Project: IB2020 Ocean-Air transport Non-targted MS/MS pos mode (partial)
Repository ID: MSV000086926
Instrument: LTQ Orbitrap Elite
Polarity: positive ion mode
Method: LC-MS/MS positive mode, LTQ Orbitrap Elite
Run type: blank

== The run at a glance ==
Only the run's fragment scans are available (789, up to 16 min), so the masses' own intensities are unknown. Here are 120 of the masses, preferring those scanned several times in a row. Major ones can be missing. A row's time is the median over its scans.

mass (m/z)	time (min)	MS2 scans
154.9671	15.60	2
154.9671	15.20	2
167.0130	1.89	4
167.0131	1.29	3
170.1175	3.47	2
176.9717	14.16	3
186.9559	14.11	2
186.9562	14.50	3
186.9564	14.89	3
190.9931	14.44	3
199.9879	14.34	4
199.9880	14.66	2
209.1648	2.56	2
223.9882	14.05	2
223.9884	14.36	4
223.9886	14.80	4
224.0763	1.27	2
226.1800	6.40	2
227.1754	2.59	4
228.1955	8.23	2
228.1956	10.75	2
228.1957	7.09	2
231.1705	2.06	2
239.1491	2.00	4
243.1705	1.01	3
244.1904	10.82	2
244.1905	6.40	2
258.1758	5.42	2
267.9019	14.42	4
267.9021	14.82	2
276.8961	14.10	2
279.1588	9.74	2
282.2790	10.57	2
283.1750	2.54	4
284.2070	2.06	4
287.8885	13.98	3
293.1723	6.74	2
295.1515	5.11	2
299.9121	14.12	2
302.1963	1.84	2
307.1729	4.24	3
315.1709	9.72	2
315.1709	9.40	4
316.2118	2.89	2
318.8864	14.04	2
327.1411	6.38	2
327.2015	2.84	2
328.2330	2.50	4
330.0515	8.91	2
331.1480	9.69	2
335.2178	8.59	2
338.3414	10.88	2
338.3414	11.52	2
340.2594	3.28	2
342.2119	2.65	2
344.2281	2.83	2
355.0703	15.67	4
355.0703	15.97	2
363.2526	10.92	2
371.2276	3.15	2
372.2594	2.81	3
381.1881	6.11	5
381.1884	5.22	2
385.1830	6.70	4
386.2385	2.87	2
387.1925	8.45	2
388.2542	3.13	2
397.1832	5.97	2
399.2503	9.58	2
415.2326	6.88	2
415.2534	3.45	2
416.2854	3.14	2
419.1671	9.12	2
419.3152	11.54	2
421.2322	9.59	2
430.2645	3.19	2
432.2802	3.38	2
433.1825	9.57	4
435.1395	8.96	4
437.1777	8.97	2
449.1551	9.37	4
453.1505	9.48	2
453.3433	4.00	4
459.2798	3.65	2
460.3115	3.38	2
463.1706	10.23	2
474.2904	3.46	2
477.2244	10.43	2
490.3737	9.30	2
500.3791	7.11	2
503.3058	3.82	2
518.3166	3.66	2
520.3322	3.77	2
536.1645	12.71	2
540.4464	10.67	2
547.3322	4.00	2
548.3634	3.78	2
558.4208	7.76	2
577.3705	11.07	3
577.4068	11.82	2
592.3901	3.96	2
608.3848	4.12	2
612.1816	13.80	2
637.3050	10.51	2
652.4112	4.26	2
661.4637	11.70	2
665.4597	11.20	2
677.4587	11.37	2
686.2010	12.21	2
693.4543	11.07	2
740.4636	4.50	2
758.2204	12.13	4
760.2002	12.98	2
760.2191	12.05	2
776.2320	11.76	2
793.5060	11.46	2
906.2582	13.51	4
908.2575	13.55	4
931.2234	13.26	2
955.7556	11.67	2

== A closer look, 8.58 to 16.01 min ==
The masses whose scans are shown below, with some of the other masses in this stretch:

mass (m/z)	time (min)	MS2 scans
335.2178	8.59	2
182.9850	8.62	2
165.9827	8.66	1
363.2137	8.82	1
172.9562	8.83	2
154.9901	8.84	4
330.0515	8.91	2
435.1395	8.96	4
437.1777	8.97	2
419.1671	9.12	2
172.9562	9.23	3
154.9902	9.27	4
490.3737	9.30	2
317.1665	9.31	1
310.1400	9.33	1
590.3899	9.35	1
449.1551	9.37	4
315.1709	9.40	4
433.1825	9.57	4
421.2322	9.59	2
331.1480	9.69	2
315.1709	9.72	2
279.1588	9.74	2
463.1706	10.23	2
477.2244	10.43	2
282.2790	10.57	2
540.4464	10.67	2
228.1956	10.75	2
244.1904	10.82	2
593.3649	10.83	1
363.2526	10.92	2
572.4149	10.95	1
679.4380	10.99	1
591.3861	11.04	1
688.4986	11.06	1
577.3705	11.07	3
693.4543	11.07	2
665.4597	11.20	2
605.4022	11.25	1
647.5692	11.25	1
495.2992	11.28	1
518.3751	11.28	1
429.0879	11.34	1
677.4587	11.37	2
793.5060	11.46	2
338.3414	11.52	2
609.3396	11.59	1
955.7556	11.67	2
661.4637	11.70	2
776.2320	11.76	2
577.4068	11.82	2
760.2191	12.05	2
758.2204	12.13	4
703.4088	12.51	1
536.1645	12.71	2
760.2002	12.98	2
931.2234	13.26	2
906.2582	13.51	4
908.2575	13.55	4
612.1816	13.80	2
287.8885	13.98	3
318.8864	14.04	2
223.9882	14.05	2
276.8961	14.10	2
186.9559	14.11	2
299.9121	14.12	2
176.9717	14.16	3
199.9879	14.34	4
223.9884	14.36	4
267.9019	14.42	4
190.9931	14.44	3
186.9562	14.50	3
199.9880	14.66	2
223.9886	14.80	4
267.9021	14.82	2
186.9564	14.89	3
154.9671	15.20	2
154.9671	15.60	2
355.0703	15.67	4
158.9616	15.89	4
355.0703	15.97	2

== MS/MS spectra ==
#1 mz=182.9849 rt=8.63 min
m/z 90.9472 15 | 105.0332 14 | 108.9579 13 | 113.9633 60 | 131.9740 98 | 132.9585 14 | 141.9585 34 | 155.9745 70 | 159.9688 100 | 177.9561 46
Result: Likely inorganic or metal-containing ion. (p = 0.80)

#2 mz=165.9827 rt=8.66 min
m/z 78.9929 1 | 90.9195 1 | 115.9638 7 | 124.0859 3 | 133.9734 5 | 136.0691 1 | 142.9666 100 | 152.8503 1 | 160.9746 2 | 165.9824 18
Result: Likely inorganic or metal-containing ion. (p = 0.80)

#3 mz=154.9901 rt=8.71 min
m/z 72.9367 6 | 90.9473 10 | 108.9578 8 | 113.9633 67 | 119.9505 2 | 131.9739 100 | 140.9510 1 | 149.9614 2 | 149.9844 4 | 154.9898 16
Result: Likely inorganic or metal-containing ion. (p = 0.80)

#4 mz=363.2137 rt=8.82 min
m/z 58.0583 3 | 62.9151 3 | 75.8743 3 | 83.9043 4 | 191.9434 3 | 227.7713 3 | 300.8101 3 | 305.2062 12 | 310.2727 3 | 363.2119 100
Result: Ion formula probably C19H32NaO5+. A better scan would help confirm this.

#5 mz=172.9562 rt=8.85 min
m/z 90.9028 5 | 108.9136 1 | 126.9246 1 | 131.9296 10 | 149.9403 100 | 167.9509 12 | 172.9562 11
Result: Likely inorganic or metal-containing ion. (p = 0.80)

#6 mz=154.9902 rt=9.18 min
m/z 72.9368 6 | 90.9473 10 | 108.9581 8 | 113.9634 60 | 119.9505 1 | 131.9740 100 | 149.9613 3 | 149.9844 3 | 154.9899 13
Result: Likely inorganic or metal-containing ion. (p = 0.80)

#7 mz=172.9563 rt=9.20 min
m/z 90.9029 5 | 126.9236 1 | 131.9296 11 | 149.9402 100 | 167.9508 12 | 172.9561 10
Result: Likely inorganic or metal-containing ion. (p = 0.80)

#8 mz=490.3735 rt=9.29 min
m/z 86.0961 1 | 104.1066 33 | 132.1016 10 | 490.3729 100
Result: [M+H]+ of C26H51NO7; probably LDGCC 16:0, CCCCCCCCCCCCCCCC(=O)OCC(O)COC(OCC[N+](C)(C)C)C(=O)[O-] or a near isomer. (p = 0.84).
Peak formulas, by exact mass:
- 104.1066 C5H14NO+
- 132.1016 C6H14NO2+
- 490.3729 C26H52NO7+ precursor

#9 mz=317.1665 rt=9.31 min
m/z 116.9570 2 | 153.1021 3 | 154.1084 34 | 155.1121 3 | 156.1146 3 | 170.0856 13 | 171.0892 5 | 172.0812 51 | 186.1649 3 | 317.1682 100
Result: No formula scored well. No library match.

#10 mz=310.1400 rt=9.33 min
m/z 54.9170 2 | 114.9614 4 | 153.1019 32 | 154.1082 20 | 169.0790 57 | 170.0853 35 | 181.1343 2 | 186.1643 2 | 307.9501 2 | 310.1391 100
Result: No formula scored well. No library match.

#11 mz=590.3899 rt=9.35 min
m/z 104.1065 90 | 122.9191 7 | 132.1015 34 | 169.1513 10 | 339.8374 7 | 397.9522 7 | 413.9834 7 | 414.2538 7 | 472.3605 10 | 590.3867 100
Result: Composition C30H56NO10+; not identified further. A better scan would help confirm this. (p = 0.95)

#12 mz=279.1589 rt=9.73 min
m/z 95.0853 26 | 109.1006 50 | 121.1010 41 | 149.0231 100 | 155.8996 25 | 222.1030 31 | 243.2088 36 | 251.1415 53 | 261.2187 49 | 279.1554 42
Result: Likely formula C16H22O4 ([M+H]+, ion C16H23O4+).

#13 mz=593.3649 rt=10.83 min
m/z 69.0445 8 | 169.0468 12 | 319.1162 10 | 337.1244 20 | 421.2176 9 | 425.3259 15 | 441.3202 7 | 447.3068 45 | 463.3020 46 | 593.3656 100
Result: Ion formula probably C31H54NaO9+. (p = 0.82).
Peak formulas, by exact mass:
- 169.0468 C6H10NaO4+
- 319.1162 C17H19O6+
- 337.1244 C15H22NaO7+
- 421.2176 C21H34NaO7+ loss of C10H20O2
- 425.3259 C25H45O5+ loss of C6H9NaO4
- 441.3202 C25H45O6+ loss of C6H9NaO3
- 447.3068 C25H44NaO5+ loss of C6H10O4
- 463.3020 C25H44NaO6+ loss of C6H10O3
- 593.3656 C31H54NaO9+ precursor

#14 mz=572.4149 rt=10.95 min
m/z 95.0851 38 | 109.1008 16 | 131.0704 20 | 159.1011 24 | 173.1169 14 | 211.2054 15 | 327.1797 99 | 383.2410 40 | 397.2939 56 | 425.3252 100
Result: Ion formula probably C31H58NO8+.
Peak formulas, by exact mass:
- 95.0851 C7H11+
- 109.1008 C8H13+
- 131.0704 C6H11O3+
- 159.1011 C8H15O3+
- 173.1169 C9H17O3+
- 211.2054 C14H27O+
- 327.1797 C17H27O6+
- 383.2410 C21H35O6+ loss of C10H23NO2
- 397.2939 C23H41O5+ loss of C8H17NO3
- 425.3252 C25H45O5+ loss of C6H13NO3

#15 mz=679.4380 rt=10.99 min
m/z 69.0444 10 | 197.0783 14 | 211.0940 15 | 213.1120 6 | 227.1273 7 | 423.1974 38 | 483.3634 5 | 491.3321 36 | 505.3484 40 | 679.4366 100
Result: Ion formula probably C36H64NaO10+.
Peak formulas, by exact mass:
- 197.0783 C8H14NaO4+
- 211.0940 C9H16NaO4+
- 213.1120 C11H17O4+
- 227.1273 C12H19O4+
- 423.1974 C20H32NaO8+
- 483.3634 C26H52NaO6+ loss of C10H12O4
- 491.3321 C27H48NaO6+ loss of C9H16O4
- 505.3484 C28H50NaO6+ loss of C8H14O4
- 679.4366 C36H64NaO10+ precursor

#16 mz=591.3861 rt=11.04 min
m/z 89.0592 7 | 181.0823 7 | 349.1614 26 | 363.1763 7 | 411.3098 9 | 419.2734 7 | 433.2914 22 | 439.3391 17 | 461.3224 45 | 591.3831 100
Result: Composition C29H60KO9+; not identified further. This ion alone may not settle the call.

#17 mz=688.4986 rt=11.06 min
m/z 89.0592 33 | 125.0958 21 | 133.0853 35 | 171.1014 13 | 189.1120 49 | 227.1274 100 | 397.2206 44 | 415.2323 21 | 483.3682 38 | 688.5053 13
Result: Ion formula probably C37H70NO10+.
Peak formulas, by exact mass:
- 125.0958 C8H13O+
- 171.1014 C9H15O3+
- 189.1120 C9H17O4+
- 227.1274 C12H19O4+
- 415.2323 C21H35O8+
- 688.5053 C37H70NO10+ precursor

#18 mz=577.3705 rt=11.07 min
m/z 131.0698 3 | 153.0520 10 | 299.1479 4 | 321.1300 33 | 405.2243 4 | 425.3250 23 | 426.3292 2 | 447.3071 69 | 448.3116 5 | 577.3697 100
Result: Ion formula probably C31H54NaO8+.
Peak formulas, by exact mass:
- 131.0698 C6H11O3+
- 153.0520 C6H10NaO3+
- 299.1479 C15H23O6+
- 321.1300 C15H22NaO6+
- 405.2243 C21H34NaO6+ loss of C10H20O2
- 425.3250 C25H45O5+ loss of C6H9NaO3
- 447.3071 C25H44NaO5+ loss of C6H10O3
- 577.3697 C31H54NaO8+ precursor

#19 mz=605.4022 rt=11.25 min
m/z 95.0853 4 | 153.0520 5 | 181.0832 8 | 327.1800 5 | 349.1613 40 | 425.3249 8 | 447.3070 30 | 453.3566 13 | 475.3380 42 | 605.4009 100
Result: Ion formula probably C33H58NaO8+.
Peak formulas, by exact mass:
- 95.0853 C7H11+
- 153.0520 C6H10NaO3+
- 181.0832 C8H14NaO3+
- 327.1800 C17H27O6+
- 349.1613 C17H26NaO6+
- 425.3249 C25H45O5+ loss of C8H13NaO3
- 447.3070 C25H44NaO5+ loss of C8H14O3
- 453.3566 C27H49O5+ loss of C6H9NaO3
- 475.3380 C27H48NaO5+ loss of C6H10O3
- 605.4009 C33H58NaO8+ precursor

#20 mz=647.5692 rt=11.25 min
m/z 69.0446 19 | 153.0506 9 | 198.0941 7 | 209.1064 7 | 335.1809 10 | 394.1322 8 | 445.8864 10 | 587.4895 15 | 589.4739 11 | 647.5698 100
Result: Composition C38H76N2NaO4+; not identified further. This ion alone may not settle the call.

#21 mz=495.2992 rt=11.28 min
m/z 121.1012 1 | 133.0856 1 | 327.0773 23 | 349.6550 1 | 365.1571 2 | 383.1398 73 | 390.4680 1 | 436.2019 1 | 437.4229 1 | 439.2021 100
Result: Ion formula probably C29H45NaO3P+. This ion alone may not settle the call. Some main peaks are unassigned, so the spectrum may be mixed.

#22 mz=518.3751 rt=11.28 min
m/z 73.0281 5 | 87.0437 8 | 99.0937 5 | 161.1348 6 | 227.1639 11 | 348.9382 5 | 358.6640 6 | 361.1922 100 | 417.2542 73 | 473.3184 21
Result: Candidate ion formulas, none certain: C31H53NO3P+, score 0.19. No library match.

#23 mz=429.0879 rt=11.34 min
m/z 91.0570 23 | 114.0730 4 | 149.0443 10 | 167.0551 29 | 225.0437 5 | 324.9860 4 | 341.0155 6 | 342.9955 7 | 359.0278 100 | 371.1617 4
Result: Likely siloxane background ion. (p = 0.95)

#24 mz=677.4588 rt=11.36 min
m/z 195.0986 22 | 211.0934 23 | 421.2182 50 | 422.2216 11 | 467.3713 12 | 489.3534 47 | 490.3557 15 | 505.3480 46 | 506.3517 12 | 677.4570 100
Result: Ion formula probably C37H66NaO9+.
Peak formulas, by exact mass:
- 195.0986 C9H16NaO3+
- 211.0934 C9H16NaO4+
- 421.2182 C21H34NaO7+
- 467.3713 C28H51O5+
- 489.3534 C28H50NaO5+ loss of C9H16O4
- 505.3480 C28H50NaO6+ loss of C9H16O3
- 677.4570 C37H66NaO9+ precursor

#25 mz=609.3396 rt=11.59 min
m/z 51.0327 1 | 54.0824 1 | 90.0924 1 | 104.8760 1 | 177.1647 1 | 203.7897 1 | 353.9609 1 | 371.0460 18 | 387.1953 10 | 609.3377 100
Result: Composition C34H50NaO8+; not identified further. This ion alone may not settle the call.

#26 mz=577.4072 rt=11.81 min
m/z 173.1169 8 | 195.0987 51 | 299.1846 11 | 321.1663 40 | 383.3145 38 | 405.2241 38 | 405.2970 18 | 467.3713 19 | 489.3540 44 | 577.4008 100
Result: Candidate ion formulas, none certain: C32H58NaO7+, score 0.23. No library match.

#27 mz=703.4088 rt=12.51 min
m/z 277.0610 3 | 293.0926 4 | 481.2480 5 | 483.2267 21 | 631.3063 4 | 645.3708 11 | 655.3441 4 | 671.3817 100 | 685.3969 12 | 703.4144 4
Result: Losses from the precursor: H2O to 685.3969, CH4O to 671.3817. No formula scored well. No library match.

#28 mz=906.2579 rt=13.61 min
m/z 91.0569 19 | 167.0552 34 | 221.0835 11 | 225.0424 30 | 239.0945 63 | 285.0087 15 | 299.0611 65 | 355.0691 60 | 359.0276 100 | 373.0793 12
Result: Likely siloxane background ion. (p = 0.95)

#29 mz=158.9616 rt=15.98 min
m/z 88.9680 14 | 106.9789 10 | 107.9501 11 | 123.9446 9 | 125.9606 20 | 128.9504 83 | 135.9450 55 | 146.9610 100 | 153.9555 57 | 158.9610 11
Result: Likely salt cluster ion. (p = 0.80)

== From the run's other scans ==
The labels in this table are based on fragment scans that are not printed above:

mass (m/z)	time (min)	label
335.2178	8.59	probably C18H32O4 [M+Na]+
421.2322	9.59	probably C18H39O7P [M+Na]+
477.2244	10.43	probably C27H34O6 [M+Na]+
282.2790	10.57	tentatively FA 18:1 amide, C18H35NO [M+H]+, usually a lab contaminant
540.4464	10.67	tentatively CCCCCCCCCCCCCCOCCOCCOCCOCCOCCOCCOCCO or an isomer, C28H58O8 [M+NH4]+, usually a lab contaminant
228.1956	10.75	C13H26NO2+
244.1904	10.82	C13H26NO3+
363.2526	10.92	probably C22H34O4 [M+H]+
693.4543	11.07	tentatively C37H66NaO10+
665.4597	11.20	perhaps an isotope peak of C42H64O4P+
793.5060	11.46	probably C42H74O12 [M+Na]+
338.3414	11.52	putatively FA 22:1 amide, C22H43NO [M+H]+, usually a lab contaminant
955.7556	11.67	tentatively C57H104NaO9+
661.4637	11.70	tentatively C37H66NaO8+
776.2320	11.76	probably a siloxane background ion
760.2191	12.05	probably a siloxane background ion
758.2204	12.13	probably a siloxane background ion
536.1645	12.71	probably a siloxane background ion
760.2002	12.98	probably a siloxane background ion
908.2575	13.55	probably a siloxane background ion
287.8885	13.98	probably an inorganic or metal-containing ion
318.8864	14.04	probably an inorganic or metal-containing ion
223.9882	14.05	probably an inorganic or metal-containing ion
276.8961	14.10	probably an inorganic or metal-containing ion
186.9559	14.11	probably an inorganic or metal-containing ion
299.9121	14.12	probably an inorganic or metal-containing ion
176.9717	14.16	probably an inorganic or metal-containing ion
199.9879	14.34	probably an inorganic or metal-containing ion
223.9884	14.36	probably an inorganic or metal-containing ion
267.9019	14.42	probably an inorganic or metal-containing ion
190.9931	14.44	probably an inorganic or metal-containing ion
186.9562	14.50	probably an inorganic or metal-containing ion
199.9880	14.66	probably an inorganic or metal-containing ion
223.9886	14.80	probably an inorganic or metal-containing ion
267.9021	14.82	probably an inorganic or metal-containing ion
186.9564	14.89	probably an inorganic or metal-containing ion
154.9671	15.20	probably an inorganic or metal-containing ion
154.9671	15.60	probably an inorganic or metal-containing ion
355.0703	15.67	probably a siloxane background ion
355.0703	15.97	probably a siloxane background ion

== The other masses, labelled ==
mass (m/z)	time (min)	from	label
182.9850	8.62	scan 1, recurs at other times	probably an inorganic or metal-containing ion (perhaps background, or a peak's tail)
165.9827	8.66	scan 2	probably an inorganic or metal-containing ion
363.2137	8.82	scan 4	tentatively C19H32NaO5+
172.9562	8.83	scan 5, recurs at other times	probably an inorganic or metal-containing ion (perhaps background, or a peak's tail)
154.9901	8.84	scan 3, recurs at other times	probably an inorganic or metal-containing ion (perhaps background, or a peak's tail)
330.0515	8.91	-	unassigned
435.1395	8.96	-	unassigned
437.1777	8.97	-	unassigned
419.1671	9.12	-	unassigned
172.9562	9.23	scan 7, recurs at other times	probably an inorganic or metal-containing ion (perhaps background, or a peak's tail)
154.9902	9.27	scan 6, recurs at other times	probably an inorganic or metal-containing ion (perhaps background, or a peak's tail)
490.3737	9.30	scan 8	likely LDGCC 16:0 or an isomer, C26H51NO7 [M+H]+
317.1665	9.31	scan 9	unassigned
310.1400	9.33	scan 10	unassigned
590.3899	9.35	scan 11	probably C30H56NO10+
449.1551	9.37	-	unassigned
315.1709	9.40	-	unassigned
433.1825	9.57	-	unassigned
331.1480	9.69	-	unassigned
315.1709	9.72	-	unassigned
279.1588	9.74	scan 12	probably C16H22O4 [M+H]+
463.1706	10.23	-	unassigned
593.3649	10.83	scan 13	tentatively C31H54NaO9+
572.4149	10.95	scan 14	tentatively C31H58NO8+
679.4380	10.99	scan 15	tentatively C36H64NaO10+
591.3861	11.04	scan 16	probably C29H60KO9+
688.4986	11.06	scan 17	tentatively C37H70NO10+
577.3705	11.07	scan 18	tentatively C31H54NaO8+
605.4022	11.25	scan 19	tentatively C33H58NaO8+
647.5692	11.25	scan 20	probably C38H76N2NaO4+
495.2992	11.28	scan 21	tentatively C29H45NaO3P+ (the spectrum may be mixed)
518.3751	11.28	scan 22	unassigned
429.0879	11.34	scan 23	probably a siloxane background ion
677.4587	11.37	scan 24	tentatively C37H66NaO9+
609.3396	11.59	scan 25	probably C34H50NaO8+
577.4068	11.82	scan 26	unassigned
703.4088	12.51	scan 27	unassigned
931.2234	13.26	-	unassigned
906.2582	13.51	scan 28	probably a siloxane background ion
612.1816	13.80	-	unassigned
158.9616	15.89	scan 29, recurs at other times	probably a salt cluster ion (perhaps background, or a peak's tail)